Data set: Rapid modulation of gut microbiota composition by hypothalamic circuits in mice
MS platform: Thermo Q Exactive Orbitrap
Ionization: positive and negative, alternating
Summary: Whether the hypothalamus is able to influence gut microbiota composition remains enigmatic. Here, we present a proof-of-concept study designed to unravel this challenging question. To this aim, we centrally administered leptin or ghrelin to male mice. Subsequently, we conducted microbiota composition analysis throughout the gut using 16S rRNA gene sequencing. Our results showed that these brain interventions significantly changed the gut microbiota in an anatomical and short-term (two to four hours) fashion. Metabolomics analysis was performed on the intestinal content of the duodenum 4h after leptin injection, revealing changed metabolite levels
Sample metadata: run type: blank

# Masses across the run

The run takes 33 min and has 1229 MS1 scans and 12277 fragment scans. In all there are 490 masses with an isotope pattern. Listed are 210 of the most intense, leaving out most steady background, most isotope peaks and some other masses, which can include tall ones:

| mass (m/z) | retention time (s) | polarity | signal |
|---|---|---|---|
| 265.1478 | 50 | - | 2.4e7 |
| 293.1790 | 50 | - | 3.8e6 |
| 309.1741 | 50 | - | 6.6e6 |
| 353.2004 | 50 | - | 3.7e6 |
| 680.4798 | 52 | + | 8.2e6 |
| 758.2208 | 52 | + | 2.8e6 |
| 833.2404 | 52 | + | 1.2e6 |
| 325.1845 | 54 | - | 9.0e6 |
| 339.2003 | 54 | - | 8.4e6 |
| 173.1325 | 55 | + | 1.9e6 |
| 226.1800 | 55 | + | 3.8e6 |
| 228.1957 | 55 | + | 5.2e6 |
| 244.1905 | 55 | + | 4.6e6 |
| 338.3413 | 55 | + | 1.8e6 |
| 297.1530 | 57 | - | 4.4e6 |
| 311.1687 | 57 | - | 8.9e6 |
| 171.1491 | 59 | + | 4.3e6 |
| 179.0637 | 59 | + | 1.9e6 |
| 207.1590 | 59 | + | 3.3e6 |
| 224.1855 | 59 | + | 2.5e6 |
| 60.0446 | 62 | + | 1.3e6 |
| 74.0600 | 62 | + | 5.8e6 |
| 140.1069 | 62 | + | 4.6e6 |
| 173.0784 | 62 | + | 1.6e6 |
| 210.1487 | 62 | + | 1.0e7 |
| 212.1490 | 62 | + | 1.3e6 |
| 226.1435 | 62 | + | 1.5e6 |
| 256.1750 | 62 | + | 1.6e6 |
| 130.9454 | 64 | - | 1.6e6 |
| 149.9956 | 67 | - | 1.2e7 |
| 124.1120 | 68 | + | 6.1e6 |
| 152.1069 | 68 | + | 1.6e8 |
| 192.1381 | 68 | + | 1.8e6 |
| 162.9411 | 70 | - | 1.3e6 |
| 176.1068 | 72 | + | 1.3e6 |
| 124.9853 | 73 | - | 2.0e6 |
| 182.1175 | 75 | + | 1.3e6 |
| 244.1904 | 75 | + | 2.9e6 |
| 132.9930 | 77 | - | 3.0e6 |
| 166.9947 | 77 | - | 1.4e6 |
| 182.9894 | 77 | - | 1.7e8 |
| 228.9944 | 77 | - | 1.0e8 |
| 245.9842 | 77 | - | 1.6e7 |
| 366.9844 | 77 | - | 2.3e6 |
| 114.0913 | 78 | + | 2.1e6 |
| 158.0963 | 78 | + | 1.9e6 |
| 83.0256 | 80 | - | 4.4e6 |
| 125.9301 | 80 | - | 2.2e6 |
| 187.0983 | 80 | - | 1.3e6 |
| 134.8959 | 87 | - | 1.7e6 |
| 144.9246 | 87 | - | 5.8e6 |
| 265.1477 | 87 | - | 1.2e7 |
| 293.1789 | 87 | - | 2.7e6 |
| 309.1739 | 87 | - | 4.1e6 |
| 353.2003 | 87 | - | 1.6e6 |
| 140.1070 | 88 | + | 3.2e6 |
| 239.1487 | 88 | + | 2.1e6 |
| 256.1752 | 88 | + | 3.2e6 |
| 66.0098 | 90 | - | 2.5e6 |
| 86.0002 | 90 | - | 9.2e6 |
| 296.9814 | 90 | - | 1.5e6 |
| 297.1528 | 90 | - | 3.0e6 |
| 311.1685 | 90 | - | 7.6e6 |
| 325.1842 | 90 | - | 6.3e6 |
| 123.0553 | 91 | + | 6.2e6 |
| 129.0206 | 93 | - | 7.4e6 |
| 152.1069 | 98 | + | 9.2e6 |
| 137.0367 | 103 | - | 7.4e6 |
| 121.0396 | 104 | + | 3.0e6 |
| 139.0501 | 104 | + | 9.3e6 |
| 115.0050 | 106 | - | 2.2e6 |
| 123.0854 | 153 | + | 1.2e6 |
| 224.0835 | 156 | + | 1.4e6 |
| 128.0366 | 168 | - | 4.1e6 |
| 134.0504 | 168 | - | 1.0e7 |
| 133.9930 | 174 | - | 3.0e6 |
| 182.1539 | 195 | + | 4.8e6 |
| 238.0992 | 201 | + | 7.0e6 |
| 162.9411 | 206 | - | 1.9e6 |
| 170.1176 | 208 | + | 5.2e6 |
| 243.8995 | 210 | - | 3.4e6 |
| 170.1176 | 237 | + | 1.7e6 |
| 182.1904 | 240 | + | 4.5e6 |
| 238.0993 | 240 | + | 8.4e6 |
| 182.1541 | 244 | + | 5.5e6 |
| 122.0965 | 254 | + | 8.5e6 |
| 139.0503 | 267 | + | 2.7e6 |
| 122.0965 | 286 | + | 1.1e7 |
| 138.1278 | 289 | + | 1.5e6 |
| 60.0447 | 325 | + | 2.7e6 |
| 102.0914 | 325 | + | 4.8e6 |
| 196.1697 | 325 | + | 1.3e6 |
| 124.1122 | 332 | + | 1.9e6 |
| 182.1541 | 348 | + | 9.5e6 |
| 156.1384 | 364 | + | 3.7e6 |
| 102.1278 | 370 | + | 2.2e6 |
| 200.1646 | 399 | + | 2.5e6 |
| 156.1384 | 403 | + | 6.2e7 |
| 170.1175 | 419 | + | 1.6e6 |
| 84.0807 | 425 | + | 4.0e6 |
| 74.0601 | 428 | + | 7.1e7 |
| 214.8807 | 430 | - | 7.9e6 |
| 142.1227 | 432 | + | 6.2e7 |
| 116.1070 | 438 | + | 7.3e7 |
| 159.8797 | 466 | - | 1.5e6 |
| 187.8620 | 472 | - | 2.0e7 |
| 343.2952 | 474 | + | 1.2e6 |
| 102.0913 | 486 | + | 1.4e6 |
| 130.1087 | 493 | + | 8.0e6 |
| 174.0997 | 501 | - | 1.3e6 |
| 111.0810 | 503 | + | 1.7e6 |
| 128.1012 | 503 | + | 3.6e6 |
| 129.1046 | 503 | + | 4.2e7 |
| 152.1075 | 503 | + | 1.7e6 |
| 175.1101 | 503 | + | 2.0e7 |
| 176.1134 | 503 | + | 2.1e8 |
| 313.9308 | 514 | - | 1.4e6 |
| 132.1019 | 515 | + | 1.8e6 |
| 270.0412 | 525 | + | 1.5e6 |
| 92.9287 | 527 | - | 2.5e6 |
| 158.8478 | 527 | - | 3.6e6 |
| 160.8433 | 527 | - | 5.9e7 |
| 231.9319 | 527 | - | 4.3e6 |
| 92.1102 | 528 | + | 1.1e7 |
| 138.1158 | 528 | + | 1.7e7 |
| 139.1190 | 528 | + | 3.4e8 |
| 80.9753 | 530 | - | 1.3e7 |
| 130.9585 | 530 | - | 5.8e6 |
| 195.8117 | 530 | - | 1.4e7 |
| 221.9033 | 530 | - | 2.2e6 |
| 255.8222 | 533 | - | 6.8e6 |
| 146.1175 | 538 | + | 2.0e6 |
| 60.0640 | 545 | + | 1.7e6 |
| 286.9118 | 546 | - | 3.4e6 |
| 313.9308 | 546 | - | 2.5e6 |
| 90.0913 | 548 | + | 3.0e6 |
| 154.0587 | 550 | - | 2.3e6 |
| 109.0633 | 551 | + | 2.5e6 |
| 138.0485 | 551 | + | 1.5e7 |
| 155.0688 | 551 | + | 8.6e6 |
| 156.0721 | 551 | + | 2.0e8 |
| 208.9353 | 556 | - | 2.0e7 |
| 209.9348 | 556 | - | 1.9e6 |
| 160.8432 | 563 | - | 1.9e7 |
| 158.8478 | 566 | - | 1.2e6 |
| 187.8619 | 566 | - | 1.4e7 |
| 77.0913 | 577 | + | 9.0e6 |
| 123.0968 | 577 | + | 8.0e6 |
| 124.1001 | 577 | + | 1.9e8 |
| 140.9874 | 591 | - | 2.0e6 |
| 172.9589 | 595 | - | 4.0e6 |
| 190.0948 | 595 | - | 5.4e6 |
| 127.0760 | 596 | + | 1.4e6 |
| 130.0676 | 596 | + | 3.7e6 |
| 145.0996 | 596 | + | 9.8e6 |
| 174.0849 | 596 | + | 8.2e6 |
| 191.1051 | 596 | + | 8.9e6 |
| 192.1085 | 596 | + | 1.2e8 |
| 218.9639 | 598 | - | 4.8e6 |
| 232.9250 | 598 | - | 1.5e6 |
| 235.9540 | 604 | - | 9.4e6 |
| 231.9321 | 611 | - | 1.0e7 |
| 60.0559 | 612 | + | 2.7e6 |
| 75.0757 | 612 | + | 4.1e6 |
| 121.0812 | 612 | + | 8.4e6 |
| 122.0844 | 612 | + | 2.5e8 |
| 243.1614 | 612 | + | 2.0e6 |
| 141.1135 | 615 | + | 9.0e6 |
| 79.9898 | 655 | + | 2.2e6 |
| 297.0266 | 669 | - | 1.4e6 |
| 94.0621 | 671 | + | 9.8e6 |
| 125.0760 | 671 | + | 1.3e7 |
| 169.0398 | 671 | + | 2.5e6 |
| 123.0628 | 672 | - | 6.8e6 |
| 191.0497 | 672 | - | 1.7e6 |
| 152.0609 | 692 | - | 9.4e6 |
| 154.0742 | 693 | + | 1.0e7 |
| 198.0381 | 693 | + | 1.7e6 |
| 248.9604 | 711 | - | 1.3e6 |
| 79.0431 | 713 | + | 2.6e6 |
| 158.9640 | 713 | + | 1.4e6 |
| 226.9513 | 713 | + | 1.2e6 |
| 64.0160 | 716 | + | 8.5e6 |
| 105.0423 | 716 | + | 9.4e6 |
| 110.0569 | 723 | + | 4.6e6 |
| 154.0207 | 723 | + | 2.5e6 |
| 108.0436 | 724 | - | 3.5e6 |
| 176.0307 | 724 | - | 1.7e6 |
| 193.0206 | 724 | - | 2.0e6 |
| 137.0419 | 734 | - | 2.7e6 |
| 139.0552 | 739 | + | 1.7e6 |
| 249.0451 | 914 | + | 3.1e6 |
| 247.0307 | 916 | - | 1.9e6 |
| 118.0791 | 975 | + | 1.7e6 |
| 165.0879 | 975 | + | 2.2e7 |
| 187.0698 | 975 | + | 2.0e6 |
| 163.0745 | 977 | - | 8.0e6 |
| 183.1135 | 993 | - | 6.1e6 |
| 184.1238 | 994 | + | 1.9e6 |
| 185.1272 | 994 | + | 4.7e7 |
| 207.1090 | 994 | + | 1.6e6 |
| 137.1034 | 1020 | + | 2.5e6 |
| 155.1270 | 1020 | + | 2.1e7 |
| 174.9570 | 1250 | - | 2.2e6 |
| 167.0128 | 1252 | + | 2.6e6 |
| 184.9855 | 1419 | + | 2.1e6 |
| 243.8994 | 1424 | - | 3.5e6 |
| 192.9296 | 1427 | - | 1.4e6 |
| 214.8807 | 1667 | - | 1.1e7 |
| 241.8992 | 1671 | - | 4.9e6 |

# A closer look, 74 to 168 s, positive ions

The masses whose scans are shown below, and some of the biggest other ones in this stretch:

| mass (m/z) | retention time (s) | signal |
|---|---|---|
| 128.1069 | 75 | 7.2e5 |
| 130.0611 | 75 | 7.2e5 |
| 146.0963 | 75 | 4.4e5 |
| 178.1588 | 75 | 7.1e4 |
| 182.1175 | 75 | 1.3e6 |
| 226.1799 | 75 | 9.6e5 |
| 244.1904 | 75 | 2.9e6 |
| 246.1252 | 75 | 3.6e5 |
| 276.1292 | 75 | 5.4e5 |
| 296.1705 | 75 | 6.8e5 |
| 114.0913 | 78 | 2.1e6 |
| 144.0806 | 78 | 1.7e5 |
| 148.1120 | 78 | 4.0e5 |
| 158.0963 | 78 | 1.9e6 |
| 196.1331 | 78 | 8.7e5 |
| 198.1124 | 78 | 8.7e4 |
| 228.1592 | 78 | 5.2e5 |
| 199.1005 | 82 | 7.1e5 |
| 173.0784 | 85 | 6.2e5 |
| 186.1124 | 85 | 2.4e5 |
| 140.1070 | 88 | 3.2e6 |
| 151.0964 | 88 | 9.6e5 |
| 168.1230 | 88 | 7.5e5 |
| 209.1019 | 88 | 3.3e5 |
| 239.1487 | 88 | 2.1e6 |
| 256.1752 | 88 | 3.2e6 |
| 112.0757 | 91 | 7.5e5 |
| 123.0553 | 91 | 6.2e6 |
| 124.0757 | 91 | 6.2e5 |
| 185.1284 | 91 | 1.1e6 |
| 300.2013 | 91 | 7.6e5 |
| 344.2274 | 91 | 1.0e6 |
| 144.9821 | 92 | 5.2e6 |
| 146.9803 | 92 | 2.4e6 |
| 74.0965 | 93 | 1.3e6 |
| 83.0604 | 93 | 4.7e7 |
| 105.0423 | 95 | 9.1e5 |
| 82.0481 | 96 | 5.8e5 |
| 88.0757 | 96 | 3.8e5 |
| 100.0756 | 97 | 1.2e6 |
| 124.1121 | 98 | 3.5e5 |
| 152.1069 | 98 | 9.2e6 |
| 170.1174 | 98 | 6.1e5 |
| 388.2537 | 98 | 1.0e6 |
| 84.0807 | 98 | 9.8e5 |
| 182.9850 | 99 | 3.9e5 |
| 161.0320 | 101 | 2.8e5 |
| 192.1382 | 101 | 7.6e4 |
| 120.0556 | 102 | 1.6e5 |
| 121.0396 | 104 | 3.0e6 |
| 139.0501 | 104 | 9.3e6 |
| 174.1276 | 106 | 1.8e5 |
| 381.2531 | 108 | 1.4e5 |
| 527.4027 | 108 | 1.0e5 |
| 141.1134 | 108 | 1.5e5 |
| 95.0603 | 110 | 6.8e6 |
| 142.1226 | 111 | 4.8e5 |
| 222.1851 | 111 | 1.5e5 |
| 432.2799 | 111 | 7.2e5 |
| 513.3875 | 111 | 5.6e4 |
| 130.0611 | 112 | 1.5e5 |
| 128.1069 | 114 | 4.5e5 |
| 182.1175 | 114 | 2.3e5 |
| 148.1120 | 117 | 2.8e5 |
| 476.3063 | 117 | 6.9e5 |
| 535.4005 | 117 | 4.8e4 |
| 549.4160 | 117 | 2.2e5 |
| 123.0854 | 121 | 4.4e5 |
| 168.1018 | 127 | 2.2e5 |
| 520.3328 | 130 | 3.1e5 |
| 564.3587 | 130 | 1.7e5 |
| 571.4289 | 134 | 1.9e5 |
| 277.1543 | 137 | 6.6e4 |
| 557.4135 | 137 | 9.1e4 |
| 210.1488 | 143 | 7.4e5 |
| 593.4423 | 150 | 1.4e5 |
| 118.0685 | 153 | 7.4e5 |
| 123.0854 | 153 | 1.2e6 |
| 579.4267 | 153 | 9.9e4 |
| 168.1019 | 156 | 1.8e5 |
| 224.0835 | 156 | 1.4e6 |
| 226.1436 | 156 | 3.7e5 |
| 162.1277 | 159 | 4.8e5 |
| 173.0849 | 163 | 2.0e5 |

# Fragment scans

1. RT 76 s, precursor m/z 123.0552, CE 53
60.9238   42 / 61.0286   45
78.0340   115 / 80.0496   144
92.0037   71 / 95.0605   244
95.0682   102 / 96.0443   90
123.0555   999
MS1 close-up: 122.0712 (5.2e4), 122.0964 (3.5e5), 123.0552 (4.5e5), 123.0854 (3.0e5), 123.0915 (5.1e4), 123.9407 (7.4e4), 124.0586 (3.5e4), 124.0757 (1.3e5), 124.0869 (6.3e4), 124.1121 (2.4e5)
Ion C6H7N2O+, likely [M+H]+ of C6H6N2O; structure open.
Possible structures for C6H6N2O [M+H]+ (probability): Nicotinamide, NC(=O)c1cccnc1: 5%; 2-amino-4-iminocyclohexa-2,5-dien-1-one, N=C1C=CC(=O)C(N)=C1: 5%; Isonicotinamide, NC(=O)c1ccncc1: 5%; 4,5-dihydro-1H-pyrrolo[3,4-b]pyrrol-6-one, O=C1NCc2cc[nH]c21: 3%; something else: 82%
Assigned peaks: 78.0340 C5H4N+ loss of CH3NO; 80.0496 C5H6N+ loss of HNCO; 95.0605 C5H7N2+ loss of CO; 96.0443 C5H6NO+ loss of HCN; 123.0555 C6H7N2O+ (precursor)

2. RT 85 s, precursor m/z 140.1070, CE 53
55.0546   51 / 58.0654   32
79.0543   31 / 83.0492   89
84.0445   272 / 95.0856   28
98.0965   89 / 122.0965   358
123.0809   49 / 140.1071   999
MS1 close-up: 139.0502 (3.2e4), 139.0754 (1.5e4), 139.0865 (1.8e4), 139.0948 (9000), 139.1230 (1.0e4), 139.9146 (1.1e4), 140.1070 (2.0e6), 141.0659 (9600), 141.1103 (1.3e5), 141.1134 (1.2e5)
Ion C8H14NO+, likely [M+H]+ of C8H13NO; structure open.
Possible structures for C8H13NO [M+H]+ (probability): 5-imino-3,3-dimethylcyclohexan-1-one, CC1(C)CC(=N)CC(=O)C1: 23%; CC1=NC(C)(C)CC(=O)C1 (in silico): 6%; 4,4-dimethyl-3,5-dihydro-1H-azepin-2-one, CC1(C)CC=CNC(=O)C1: 3%; something else: 68%
Assigned peaks: 55.0546 C4H7+ loss of C4H7NO; 58.0654 C3H8N+ loss of C5H6O; 79.0543 C6H7+ loss of C2H7NO; 83.0492 C5H7O+ loss of C3H7N; 84.0445 C4H6NO+ loss of C4H8; 95.0856 C7H11+ loss of CH3NO; 98.0965 C6H12N+ loss of C2H2O; 122.0965 C8H12N+ loss of H2O; 123.0809 C8H11O+ loss of NH3; 140.1071 C8H14NO+ (precursor)

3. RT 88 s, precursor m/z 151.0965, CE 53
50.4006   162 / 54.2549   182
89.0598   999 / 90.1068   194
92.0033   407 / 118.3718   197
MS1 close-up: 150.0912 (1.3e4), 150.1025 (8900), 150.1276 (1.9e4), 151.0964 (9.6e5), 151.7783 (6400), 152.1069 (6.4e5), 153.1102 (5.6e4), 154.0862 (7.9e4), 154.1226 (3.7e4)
Ion C6H15O4+, likely [M+H]+ of C6H14O4; structure open. Much of the strong signal is not assigned to this ion.

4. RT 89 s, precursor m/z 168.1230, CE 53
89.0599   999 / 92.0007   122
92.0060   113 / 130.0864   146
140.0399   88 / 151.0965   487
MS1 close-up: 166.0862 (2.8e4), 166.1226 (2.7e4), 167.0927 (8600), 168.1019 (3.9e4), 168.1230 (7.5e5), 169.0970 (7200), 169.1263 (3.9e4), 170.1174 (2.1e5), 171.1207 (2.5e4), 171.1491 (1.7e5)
Appears at about the same time as scan 3, and the two masses fit one molecule, C6H14O4, as [M+H]+ there and [M+NH4]+ here. [M+NH4]+ of C6H14O4, probably Triethylene glycol, OCCOCCOCCO. Class: Organooxygen compounds.
Possible structures for C6H14O4 [M+NH4]+ (probability): Triethylene glycol, OCCOCCOCCO: 76%; something else: 24%
Assigned peaks: 89.0599 C4H9O2+; 151.0965 C6H15O4+ loss of NH3

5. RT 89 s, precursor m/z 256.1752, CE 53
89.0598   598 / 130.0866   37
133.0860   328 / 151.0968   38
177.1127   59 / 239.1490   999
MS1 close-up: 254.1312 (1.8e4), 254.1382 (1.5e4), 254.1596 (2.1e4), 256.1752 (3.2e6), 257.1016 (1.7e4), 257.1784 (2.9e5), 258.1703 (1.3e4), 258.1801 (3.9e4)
Best structure, with high confidence: pentaethylene glycol, OCCOCCOCCOCCOCCO (C10H22O6, [M+NH4]+). Class: Organooxygen compounds.
Possible structures for C10H22O6 [M+NH4]+ (probability): pentaethylene glycol, OCCOCCOCCOCCOCCO: 91%; something else: 9%
Assigned peaks: 89.0598 C4H9O2+; 133.0860 C6H13O3+; 177.1127 C8H17O4+; 239.1490 C10H23O6+ loss of NH3

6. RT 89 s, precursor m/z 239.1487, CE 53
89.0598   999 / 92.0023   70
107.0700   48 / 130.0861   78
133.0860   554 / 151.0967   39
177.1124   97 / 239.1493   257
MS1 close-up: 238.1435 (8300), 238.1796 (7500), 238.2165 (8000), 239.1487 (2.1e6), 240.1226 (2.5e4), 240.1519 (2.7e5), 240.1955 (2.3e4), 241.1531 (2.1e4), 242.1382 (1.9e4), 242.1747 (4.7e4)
Appears at about the same time as scan 5, and together they fit one molecule, C10H22O6, as [M+NH4]+ there and [M+H]+ here. [M+H]+ of C10H22O6, probably pentaethylene glycol, OCCOCCOCCOCCOCCO. Class: Organooxygen compounds.
Possible structures for C10H22O6 [M+H]+ (probability): pentaethylene glycol, OCCOCCOCCOCCOCCO: 89%; something else: 11%
Assigned peaks: 89.0598 C4H9O2+; 107.0700 C4H11O3+; 133.0860 C6H13O3+; 177.1124 C8H17O4+ loss of C2H6O2; 239.1493 C10H23O6+ (precursor)

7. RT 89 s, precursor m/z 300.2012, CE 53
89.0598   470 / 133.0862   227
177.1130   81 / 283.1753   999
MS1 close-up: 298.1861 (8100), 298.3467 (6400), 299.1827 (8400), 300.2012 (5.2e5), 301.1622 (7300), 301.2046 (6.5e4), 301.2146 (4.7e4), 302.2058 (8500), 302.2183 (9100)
Best structure, with high confidence: Hexaethylene glycol, OCCOCCOCCOCCOCCOCCO (C12H26O7, [M+NH4]+). Class: Organooxygen compounds.
Possible structures for C12H26O7 [M+NH4]+ (probability): Hexaethylene glycol, OCCOCCOCCOCCOCCOCCO: 92%; something else: 8%
Assigned peaks: 89.0598 C4H9O2+; 133.0862 C6H13O3+; 283.1753 C12H27O7+ loss of NH3

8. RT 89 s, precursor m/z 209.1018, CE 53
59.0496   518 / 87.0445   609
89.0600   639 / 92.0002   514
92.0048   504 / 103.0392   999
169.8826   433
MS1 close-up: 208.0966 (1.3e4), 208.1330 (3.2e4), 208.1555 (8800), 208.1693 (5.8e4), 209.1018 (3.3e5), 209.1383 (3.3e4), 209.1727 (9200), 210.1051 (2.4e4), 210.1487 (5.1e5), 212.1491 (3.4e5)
The ion is C8H17O6+.
Assigned peaks: 59.0496 C3H7O+; 87.0445 C4H7O2+; 89.0600 C4H9O2+; 103.0392 C4H7O3+

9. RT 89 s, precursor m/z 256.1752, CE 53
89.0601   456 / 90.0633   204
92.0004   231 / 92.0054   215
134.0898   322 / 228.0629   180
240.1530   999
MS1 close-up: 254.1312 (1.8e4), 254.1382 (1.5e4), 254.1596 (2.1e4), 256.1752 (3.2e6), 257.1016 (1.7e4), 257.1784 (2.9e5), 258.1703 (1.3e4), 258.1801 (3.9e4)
Ion formula probably C10H26NO6+. This ion alone may not settle the call. Much of the strong signal is not assigned to this ion.

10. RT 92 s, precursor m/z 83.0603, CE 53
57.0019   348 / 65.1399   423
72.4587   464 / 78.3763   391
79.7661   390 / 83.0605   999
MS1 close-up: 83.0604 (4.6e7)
The ion is C4H7N2+. A better scan would help confirm this. Much of the strong signal is not assigned to this ion.

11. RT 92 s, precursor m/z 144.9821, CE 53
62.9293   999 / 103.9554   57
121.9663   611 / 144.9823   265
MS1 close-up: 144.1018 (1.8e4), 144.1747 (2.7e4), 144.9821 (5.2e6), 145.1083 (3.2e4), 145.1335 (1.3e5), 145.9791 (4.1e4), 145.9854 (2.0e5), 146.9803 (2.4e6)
Likely inorganic or metal-containing ion.

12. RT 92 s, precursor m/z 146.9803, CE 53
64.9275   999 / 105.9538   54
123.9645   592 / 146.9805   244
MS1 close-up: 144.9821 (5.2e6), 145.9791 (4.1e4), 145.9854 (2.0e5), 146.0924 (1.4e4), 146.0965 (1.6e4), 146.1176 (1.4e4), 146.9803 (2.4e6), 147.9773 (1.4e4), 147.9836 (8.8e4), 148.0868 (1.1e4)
Likely inorganic or metal-containing ion.

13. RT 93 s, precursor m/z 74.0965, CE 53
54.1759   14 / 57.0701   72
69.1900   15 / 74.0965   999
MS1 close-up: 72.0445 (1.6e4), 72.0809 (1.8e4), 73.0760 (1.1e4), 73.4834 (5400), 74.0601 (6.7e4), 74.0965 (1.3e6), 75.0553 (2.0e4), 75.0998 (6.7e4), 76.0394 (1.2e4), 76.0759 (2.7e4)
The ion is C4H12N+. A better scan would help confirm this.
Assigned peaks: 57.0701 C4H9+ loss of NH3; 74.0965 C4H12N+ (precursor)

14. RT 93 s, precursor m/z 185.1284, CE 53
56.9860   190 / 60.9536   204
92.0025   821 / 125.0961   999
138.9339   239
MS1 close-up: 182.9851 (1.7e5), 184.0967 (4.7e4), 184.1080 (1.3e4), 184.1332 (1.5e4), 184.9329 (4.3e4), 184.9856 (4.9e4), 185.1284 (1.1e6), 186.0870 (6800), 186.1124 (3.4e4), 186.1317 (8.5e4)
Ion formula probably C9H17N2O2+. Much of the strong signal is not assigned to this ion.

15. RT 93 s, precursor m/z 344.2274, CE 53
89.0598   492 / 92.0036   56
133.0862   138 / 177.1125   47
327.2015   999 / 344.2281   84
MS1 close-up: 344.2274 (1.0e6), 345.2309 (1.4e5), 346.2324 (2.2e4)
heptaethylene glycol, OCCOCCOCCOCCOCCOCCOCCO or a close isomer (C14H30O8, [M+NH4]+). Class: Organooxygen compounds.
Possible structures for C14H30O8 [M+NH4]+ (probability): heptaethylene glycol, OCCOCCOCCOCCOCCOCCOCCO: 46%; something else: 54%
Assigned peaks: 89.0598 C4H9O2+; 133.0862 C6H13O3+; 177.1125 C8H17O4+; 327.2015 C14H31O8+ loss of NH3; 344.2281 C14H34NO8+ (precursor)

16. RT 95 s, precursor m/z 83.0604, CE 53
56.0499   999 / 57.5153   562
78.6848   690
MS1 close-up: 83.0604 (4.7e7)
The ion is C4H7N2+. A better scan would help confirm this.

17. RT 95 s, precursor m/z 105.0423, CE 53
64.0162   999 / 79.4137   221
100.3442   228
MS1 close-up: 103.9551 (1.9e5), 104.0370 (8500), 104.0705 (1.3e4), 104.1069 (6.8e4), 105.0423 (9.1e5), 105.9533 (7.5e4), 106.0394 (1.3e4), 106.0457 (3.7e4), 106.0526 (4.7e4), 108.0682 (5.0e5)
The ion is C4H6N2Na+. This ion alone may not settle the call.
Assigned peaks: 64.0162 C2H3NNa+ loss of C2H3N

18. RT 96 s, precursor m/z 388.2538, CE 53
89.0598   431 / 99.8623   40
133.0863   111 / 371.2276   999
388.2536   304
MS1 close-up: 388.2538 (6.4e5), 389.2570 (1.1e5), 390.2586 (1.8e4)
Tentatively Octaethylene glycol, OCCOCCOCCOCCOCCOCCOCCOCCO (C16H34O9, [M+NH4]+). Class: Organooxygen compounds.
Possible structures for C16H34O9 [M+NH4]+ (probability): Octaethylene glycol, OCCOCCOCCOCCOCCOCCOCCOCCO: 54%; something else: 46%
Assigned peaks: 89.0598 C4H9O2+; 133.0863 C6H13O3+; 371.2276 C16H35O9+ loss of NH3; 388.2536 C16H38NO9+ (precursor)

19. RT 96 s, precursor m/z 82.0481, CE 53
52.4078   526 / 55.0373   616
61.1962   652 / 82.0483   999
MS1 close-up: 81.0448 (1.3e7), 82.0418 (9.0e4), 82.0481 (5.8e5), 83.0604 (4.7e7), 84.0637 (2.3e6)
The ion is C4H5N2+. The selected precursor is its M+1 isotope peak.

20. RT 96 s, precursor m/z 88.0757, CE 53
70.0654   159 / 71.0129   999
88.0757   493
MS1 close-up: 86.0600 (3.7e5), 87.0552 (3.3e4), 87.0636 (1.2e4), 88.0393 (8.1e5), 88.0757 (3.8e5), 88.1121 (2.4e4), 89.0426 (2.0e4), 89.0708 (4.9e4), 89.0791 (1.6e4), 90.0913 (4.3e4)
Ion C4H10NO+, likely [M+H]+ of C4H9NO; structure open. Much of the strong signal is not assigned to this ion. The spectrum may be mixed.

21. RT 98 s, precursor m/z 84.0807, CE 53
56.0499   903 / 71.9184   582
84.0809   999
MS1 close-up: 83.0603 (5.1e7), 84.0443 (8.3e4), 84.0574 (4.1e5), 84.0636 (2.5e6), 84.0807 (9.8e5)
The ion is C5H10N+. A better scan would help confirm this. The spectrum may be mixed.
Possible structures for C5H9N [M+H]+ (probability): Pentanenitrile, CCCCC#N: 9%; 2-Methylbutyronitrile, CCC(C)C#N: 4%; something else: 87%
Assigned peaks: 56.0499 C3H6N+ loss of C2H4; 84.0809 C5H10N+ (precursor)

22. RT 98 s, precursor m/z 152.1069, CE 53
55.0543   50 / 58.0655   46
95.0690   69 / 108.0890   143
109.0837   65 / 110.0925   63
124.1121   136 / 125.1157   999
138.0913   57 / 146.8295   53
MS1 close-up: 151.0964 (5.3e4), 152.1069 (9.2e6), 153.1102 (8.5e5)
The ion is C9H14NO+. A better scan would help confirm this. Much of the strong signal is not assigned to this ion.

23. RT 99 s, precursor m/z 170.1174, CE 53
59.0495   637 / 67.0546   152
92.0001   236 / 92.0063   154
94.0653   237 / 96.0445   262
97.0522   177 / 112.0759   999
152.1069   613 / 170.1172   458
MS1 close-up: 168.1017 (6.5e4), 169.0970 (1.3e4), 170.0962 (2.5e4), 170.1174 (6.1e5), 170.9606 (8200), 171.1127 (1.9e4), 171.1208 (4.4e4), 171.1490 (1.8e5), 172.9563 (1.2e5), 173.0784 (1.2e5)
Ion C9H16NO2+, likely [M+H]+ of C9H15NO2; structure open.
Assigned peaks: 59.0495 C3H7O+; 67.0546 C5H7+; 94.0653 C6H8N+ loss of C3H8O2; 96.0445 C5H6NO+ loss of C4H10O; 112.0759 C6H10NO+ loss of C3H6O; 152.1069 C9H14NO+ loss of H2O; 170.1172 C9H16NO2+ (precursor)

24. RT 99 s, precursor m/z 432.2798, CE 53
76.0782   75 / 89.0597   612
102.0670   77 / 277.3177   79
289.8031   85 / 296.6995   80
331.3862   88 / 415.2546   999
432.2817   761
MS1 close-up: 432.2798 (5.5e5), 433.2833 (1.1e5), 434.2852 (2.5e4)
[M+NH4]+ of C18H38O10, probably Nonaethylene glycol, OCCOCCOCCOCCOCCOCCOCCOCCOCCO. A better scan would help confirm this.
Possible structures for C18H38O10 [M+NH4]+ (probability): Nonaethylene glycol, OCCOCCOCCOCCOCCOCCOCCOCCOCCO: 81%; something else: 19%
Assigned peaks: 89.0597 C4H9O2+; 415.2546 C18H39O10+ loss of NH3; 432.2817 C18H42NO10+ (precursor)

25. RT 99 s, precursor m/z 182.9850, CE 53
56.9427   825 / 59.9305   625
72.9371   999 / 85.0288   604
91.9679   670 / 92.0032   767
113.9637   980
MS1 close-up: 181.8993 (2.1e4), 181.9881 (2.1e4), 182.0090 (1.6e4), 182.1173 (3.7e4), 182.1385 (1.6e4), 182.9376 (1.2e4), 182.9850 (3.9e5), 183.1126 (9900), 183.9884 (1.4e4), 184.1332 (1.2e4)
Likely inorganic or metal-containing ion.

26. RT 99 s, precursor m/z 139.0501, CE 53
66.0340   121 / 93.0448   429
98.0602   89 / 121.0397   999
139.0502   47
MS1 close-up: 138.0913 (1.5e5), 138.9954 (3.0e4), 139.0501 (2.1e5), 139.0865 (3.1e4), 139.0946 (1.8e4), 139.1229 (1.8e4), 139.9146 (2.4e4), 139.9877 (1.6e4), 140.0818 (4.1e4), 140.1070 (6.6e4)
Likely Urocanic acid, O=C(O)C=Cc1cnc[nH]1 or a close isomer (C6H6N2O2, [M+H]+). Class: Azoles.
Possible structures for C6H6N2O2 [M+H]+ (probability): Urocanic acid, O=C(O)C=Cc1cnc[nH]1: 39%; something else: 61%
Assigned peaks: 66.0340 C4H4N+ loss of C2H3NO2; 93.0448 C5H5N2+ loss of CH2O2; 121.0397 C6H5N2O+ loss of H2O; 139.0502 C6H7N2O2+ (precursor)

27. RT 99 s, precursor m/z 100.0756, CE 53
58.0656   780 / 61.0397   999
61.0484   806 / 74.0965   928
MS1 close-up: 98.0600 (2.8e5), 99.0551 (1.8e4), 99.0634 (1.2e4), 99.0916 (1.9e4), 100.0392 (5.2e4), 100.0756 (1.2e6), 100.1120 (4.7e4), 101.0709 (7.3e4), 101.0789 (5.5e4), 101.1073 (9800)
The ion is C5H10NO+. Much of the strong signal is not assigned to this ion.

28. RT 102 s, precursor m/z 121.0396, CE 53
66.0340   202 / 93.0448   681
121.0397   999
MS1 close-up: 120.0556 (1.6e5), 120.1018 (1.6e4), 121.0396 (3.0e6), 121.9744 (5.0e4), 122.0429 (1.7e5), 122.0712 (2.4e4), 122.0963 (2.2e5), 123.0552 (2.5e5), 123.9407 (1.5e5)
The ion is C6H5N2O+.
Assigned peaks: 66.0340 C4H4N+ loss of C2HNO; 93.0448 C5H5N2+ loss of CO; 121.0397 C6H5N2O+ (precursor)

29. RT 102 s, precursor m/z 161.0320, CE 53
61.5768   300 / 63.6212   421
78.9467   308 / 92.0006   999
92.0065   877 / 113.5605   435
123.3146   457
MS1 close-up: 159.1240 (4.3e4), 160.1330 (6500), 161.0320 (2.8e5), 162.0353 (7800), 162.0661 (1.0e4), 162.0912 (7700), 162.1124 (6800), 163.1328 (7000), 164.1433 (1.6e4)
The ion is C6H6N2NaO2+. This ion alone may not settle the call. Much of the strong signal is not assigned to this ion.

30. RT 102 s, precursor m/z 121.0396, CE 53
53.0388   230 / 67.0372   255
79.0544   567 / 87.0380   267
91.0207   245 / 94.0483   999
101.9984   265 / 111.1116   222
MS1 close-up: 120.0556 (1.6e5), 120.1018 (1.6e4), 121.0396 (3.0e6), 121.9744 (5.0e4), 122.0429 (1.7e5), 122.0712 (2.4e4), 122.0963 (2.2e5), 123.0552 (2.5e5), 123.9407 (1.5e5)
The ion is C6H5N2O+. This ion alone may not settle the call. Much of the strong signal is not assigned to this ion.

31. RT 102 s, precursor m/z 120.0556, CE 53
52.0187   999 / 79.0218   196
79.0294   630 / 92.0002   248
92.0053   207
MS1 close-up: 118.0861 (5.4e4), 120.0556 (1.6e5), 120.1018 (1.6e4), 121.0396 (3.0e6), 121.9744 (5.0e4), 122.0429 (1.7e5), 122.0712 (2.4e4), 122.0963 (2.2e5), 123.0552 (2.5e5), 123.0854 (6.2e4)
The ion is C6H6N3+.
Assigned peaks: 52.0187 C3H2N+ loss of C3H4N2; 79.0294 C4H3N2+ loss of C2H3N

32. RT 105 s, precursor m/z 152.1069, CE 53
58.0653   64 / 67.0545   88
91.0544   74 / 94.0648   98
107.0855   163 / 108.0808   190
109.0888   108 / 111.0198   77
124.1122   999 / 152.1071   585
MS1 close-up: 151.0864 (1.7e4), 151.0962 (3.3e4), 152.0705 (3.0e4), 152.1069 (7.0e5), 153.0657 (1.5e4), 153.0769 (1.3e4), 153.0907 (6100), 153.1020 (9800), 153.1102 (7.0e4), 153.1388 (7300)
Ion C9H14NO+, likely [M+H]+ of C9H13NO; structure open.
Assigned peaks: 58.0653 C3H8N+ loss of C6H6O; 67.0545 C5H7+ loss of C4H7NO; 91.0544 C7H7+ loss of C2H7NO; 94.0648 C6H8N+ loss of C3H6O; 107.0855 C8H11+ loss of CH3NO; 108.0808 C7H10N+ loss of C2H4O; 124.1122 C8H14N+ loss of CO; 152.1071 C9H14NO+ (precursor)

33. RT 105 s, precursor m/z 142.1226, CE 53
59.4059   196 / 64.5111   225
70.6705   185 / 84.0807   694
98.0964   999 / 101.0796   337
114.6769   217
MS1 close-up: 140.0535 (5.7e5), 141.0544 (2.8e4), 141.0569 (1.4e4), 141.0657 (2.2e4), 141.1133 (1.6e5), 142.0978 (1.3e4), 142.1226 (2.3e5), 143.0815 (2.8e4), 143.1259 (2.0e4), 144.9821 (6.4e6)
The ion is C8H16NO+.
Possible structures (probability): 1-(1-methylpiperidin-1-ium-1-yl)ethanone, CC(=O)[N+]1(C)CCCCC1 as [M]+: 16%; 2-(1-methylpiperidin-1-ium-1-yl)acetaldehyde, C[N+]1(CC=O)CCCCC1 as [M]+: 6%; 1-piperidin-1-ylpropan-2-one, CC(=O)CN1CCCCC1 as [M+H]+: 5%; something else: 73%
Assigned peaks: 84.0807 C5H10N+ loss of C3H6O; 98.0964 C6H12N+ loss of C2H4O

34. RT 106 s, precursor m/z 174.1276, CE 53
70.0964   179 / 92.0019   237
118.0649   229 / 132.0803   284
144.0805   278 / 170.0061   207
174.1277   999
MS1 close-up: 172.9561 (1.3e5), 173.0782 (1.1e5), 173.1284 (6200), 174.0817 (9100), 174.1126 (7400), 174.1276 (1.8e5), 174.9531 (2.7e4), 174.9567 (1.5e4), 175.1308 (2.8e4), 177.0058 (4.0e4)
The ion is C12H16N+.
Possible structures for C12H15N [M+H]+ (probability): 2,2,4-Trimethyl-1,2-dihydroquinoline, CC1=CC(C)(C)Nc2ccccc21: 45%; something else: 55%
Assigned peaks: 118.0649 C8H8N+ loss of C4H8; 132.0803 C9H10N+ loss of C3H6; 144.0805 C10H10N+ loss of C2H6; 174.1277 C12H16N+ (precursor)

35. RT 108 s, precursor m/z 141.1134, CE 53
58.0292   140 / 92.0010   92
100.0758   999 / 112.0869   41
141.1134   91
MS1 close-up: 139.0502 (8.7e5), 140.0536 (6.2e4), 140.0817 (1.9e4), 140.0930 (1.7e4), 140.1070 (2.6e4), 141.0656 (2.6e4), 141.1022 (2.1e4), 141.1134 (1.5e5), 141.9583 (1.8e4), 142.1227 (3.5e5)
Ion formula probably C6H13N4+.

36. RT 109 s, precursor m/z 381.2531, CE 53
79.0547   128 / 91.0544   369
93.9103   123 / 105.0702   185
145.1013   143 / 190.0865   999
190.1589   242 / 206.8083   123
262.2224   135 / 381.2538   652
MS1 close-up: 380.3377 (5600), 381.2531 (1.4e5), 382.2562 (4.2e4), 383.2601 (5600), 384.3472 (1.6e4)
Tentatively CCC(Cc1ccc(C)cc1)(C(=O)c1ccc(N2CCOCC2)cc1)N(C)C (C24H32N2O2, [M+H]+). Class: Oxazinanes.
Possible structures for C24H32N2O2 [M+H]+ (probability): CCC(Cc1ccc(C)cc1)(C(=O)c1ccc(N2CCOCC2)cc1)N(C)C: 70%; CC(C)C(Cc1ccccc1)(C(=O)c1ccc(N2CCOCC2)cc1)N(C)C: 5%; something else: 25%
Assigned peaks: 79.0547 C6H7+; 91.0544 C7H7+; 105.0702 C8H9+; 145.1013 C11H13+; 190.0865 C11H12NO2+; 190.1589 C13H20N+; 381.2538 C24H33N2O2+ (precursor)

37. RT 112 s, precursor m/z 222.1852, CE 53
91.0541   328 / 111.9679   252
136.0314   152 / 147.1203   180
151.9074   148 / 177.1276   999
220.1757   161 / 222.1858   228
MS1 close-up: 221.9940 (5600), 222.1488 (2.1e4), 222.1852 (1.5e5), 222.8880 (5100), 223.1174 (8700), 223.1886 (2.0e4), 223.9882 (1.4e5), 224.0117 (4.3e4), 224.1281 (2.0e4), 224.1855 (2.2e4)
Ion formula probably C14H24NO+.
Assigned peaks: 91.0541 C7H7+; 177.1276 C12H17O+ loss of C2H7N; 222.1858 C14H24NO+ (precursor)

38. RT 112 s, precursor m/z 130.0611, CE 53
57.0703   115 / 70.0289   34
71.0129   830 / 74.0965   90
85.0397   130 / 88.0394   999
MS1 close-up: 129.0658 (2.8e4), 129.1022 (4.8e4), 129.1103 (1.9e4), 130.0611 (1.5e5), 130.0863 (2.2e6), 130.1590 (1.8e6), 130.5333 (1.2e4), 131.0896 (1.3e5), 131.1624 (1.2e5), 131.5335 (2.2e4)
Ion C4H8N3O2+, likely [M+H]+ of C4H7N3O2; structure open.
Assigned peaks: 71.0129 C3H3O2+ loss of CH5N3; 85.0397 C3H5N2O+ loss of CH3NO; 88.0394 C3H6NO2+ loss of CH2N2

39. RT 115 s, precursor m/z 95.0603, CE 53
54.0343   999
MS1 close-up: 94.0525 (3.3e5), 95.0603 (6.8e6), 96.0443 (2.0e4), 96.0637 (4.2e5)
The ion is C5H7N2+.
Assigned peaks: 54.0343 C3H4N+ loss of C2H3N

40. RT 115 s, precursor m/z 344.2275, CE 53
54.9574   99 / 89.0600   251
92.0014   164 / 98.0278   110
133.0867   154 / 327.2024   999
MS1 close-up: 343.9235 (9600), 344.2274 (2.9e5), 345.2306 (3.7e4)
Likely heptaethylene glycol, OCCOCCOCCOCCOCCOCCOCCO or a close isomer (C14H30O8, [M+NH4]+). Class: Organooxygen compounds.
Possible structures for C14H30O8 [M+NH4]+ (probability): heptaethylene glycol, OCCOCCOCCOCCOCCOCCOCCO: 45%; something else: 55%
Assigned peaks: 89.0600 C4H9O2+; 133.0867 C6H13O3+; 327.2024 C14H31O8+ loss of NH3

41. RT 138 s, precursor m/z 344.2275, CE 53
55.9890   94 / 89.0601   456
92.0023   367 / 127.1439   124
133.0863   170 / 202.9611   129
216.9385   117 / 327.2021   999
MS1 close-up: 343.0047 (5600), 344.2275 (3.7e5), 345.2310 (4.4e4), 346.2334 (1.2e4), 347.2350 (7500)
Likely heptaethylene glycol, OCCOCCOCCOCCOCCOCCOCCO or a close isomer (C14H30O8, [M+NH4]+).
Possible structures for C14H30O8 [M+NH4]+ (probability): heptaethylene glycol, OCCOCCOCCOCCOCCOCCOCCO: 45%; something else: 55%
Assigned peaks: 89.0601 C4H9O2+; 133.0863 C6H13O3+; 327.2021 C14H31O8+ loss of NH3

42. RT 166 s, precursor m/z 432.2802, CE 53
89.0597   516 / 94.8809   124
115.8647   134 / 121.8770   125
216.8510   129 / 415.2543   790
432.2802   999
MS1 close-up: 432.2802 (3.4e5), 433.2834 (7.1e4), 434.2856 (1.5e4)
[M+NH4]+ of C18H38O10, probably Nonaethylene glycol, OCCOCCOCCOCCOCCOCCOCCOCCOCCO. A better scan would help confirm this.
Possible structures for C18H38O10 [M+NH4]+ (probability): Nonaethylene glycol, OCCOCCOCCOCCOCCOCCOCCOCCOCCO: 81%; something else: 19%
Assigned peaks: 89.0597 C4H9O2+; 415.2543 C18H39O10+ loss of NH3; 432.2802 C18H42NO10+ (precursor)

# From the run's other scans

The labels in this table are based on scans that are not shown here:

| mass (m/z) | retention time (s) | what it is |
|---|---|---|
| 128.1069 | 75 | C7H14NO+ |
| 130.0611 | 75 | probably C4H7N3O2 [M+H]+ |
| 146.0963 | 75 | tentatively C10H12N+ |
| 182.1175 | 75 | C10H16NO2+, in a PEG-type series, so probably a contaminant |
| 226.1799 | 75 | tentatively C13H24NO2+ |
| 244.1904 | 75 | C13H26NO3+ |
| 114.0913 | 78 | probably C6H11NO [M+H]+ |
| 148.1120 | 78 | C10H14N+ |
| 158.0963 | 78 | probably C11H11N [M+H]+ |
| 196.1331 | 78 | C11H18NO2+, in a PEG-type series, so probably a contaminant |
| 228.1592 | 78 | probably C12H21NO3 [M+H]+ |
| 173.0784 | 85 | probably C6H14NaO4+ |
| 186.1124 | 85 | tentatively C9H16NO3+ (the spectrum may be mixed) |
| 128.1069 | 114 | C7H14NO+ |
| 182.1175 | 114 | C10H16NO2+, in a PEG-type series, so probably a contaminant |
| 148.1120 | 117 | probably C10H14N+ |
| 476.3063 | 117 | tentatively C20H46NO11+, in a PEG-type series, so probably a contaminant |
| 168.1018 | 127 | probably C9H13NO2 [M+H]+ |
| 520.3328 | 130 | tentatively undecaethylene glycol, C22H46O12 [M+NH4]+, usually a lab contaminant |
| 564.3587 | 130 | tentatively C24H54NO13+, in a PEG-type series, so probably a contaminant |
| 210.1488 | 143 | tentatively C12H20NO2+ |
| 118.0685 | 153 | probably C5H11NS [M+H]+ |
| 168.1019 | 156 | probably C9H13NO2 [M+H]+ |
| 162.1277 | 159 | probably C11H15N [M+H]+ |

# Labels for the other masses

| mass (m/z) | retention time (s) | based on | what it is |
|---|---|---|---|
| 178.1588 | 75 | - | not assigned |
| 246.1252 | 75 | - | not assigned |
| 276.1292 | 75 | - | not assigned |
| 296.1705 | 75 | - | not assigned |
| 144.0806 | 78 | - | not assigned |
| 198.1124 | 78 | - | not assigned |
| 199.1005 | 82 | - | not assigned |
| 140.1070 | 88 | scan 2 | probably C8H13NO [M+H]+ |
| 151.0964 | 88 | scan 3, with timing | probably [M+H]+ of the molecule that gives 168.1230 (likely Triethylene glycol), usually a lab contaminant |
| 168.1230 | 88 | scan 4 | likely Triethylene glycol, C6H14O4 [M+NH4]+, usually a lab contaminant |
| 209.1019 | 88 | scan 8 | C8H17O6+ |
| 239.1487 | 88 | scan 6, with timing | probably [M+H]+ of the molecule that gives 256.1752 (pentaethylene glycol), usually a lab contaminant |
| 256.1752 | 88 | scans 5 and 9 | pentaethylene glycol, C10H22O6 [M+NH4]+, usually a lab contaminant |
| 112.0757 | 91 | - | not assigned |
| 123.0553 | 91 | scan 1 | probably C6H6N2O [M+H]+ |
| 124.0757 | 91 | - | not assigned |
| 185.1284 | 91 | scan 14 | tentatively C9H17N2O2+ (the spectrum may be mixed) |
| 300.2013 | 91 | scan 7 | Hexaethylene glycol, C12H26O7 [M+NH4]+, usually a lab contaminant |
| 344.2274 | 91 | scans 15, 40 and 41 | heptaethylene glycol or an isomer, C14H30O8 [M+NH4]+, usually a lab contaminant |
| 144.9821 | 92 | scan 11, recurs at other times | probably an inorganic or metal-containing ion (perhaps background, or a peak's tail) |
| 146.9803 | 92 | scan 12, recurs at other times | probably an inorganic or metal-containing ion (perhaps background, or a peak's tail) |
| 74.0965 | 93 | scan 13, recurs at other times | probably C4H12N+ (perhaps background, or a peak's tail) |
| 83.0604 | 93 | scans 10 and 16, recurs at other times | probably C4H7N2+ (the spectrum may be mixed) (perhaps background, or a peak's tail) |
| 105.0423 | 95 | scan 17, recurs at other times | probably C4H6N2Na+ (perhaps background, or a peak's tail) |
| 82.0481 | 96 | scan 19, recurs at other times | perhaps an isotope peak of C4H5N2+ (perhaps background, or a peak's tail) |
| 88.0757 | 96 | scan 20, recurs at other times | probably C4H9NO [M+H]+ (the spectrum may be mixed) (perhaps background, or a peak's tail) |
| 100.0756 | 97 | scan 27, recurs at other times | probably C5H10NO+ (the spectrum may be mixed) (perhaps background, or a peak's tail) |
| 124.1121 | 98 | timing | probably an in-source fragment of the molecule that gives 152.1069 (C9H13NO), in a PEG-type series, so probably a contaminant |
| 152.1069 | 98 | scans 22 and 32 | probably C9H13NO [M+H]+, in a PEG-type series, so probably a contaminant |
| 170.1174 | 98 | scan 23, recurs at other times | probably C9H15NO2 [M+H]+ (perhaps background, or a peak's tail) |
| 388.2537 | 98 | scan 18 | tentatively Octaethylene glycol, C16H34O9 [M+NH4]+, usually a lab contaminant |
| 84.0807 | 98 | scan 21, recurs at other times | probably C5H10N+ (the spectrum may be mixed) (perhaps background, or a peak's tail) |
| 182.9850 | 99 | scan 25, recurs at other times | probably an inorganic or metal-containing ion (perhaps background, or a peak's tail) |
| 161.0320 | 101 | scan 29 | probably C6H6N2NaO2+ (the spectrum may be mixed) |
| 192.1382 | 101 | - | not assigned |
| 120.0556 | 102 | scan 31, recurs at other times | C6H6N3+ (perhaps background, or a peak's tail) |
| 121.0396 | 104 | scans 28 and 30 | C6H5N2O+ |
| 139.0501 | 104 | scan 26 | likely Urocanic acid or an isomer, C6H6N2O2 [M+H]+ |
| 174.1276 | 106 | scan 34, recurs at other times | C12H16N+ (perhaps background, or a peak's tail) |
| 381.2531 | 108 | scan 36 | tentatively CCC(Cc1ccc(C)cc1)(C(=O)c1ccc(N2CCOCC2)cc1)N(C)C, C24H32N2O2 [M+H]+, usually a lab contaminant |
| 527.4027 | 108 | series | likely an ethoxylated polymer, one of a series 44.026 Da apart in neutral mass |
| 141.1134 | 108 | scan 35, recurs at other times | tentatively C6H13N4+ (perhaps background, or a peak's tail) |
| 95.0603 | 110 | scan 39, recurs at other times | C5H7N2+ (perhaps background, or a peak's tail) |
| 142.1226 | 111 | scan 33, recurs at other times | C8H16NO+ (perhaps background, or a peak's tail) |
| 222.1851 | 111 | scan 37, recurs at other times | tentatively C14H24NO+ (perhaps background, or a peak's tail) |
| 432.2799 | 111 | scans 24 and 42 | likely Nonaethylene glycol, C18H38O10 [M+NH4]+, usually a lab contaminant |
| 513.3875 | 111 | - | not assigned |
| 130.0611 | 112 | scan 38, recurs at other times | probably C4H7N3O2 [M+H]+ (perhaps background, or a peak's tail) |
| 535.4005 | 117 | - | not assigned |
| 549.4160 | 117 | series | likely an ethoxylated polymer, one of a series 44.026 Da apart in neutral mass |
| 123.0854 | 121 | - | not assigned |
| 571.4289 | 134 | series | likely an ethoxylated polymer, one of a series 44.026 Da apart in neutral mass |
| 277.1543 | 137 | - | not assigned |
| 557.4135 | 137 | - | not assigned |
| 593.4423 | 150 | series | likely an ethoxylated polymer, one of a series 44.026 Da apart in neutral mass |
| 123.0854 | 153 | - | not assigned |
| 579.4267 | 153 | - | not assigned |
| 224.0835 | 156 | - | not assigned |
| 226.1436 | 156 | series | likely an ethoxylated polymer, one of a series 44.026 Da apart in neutral mass |
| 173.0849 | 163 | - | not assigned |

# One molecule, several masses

- At 88 s, 2 masses probably come from one molecule, pentaethylene glycol (C10H22O6), usually a lab contaminant: 256.1752 [M+NH4]+ and 239.1487 [M+H]+.
- At 88 s, 2 masses probably come from one molecule, likely Triethylene glycol (C6H14O4), usually a lab contaminant: 168.1230 [M+NH4]+ and 151.0964 [M+H]+.
- At 98 s, 2 masses probably come from one molecule, C9H13NO, in a PEG-type series, so probably a contaminant: 152.1069 [M+H]+ and 124.1121 fragment.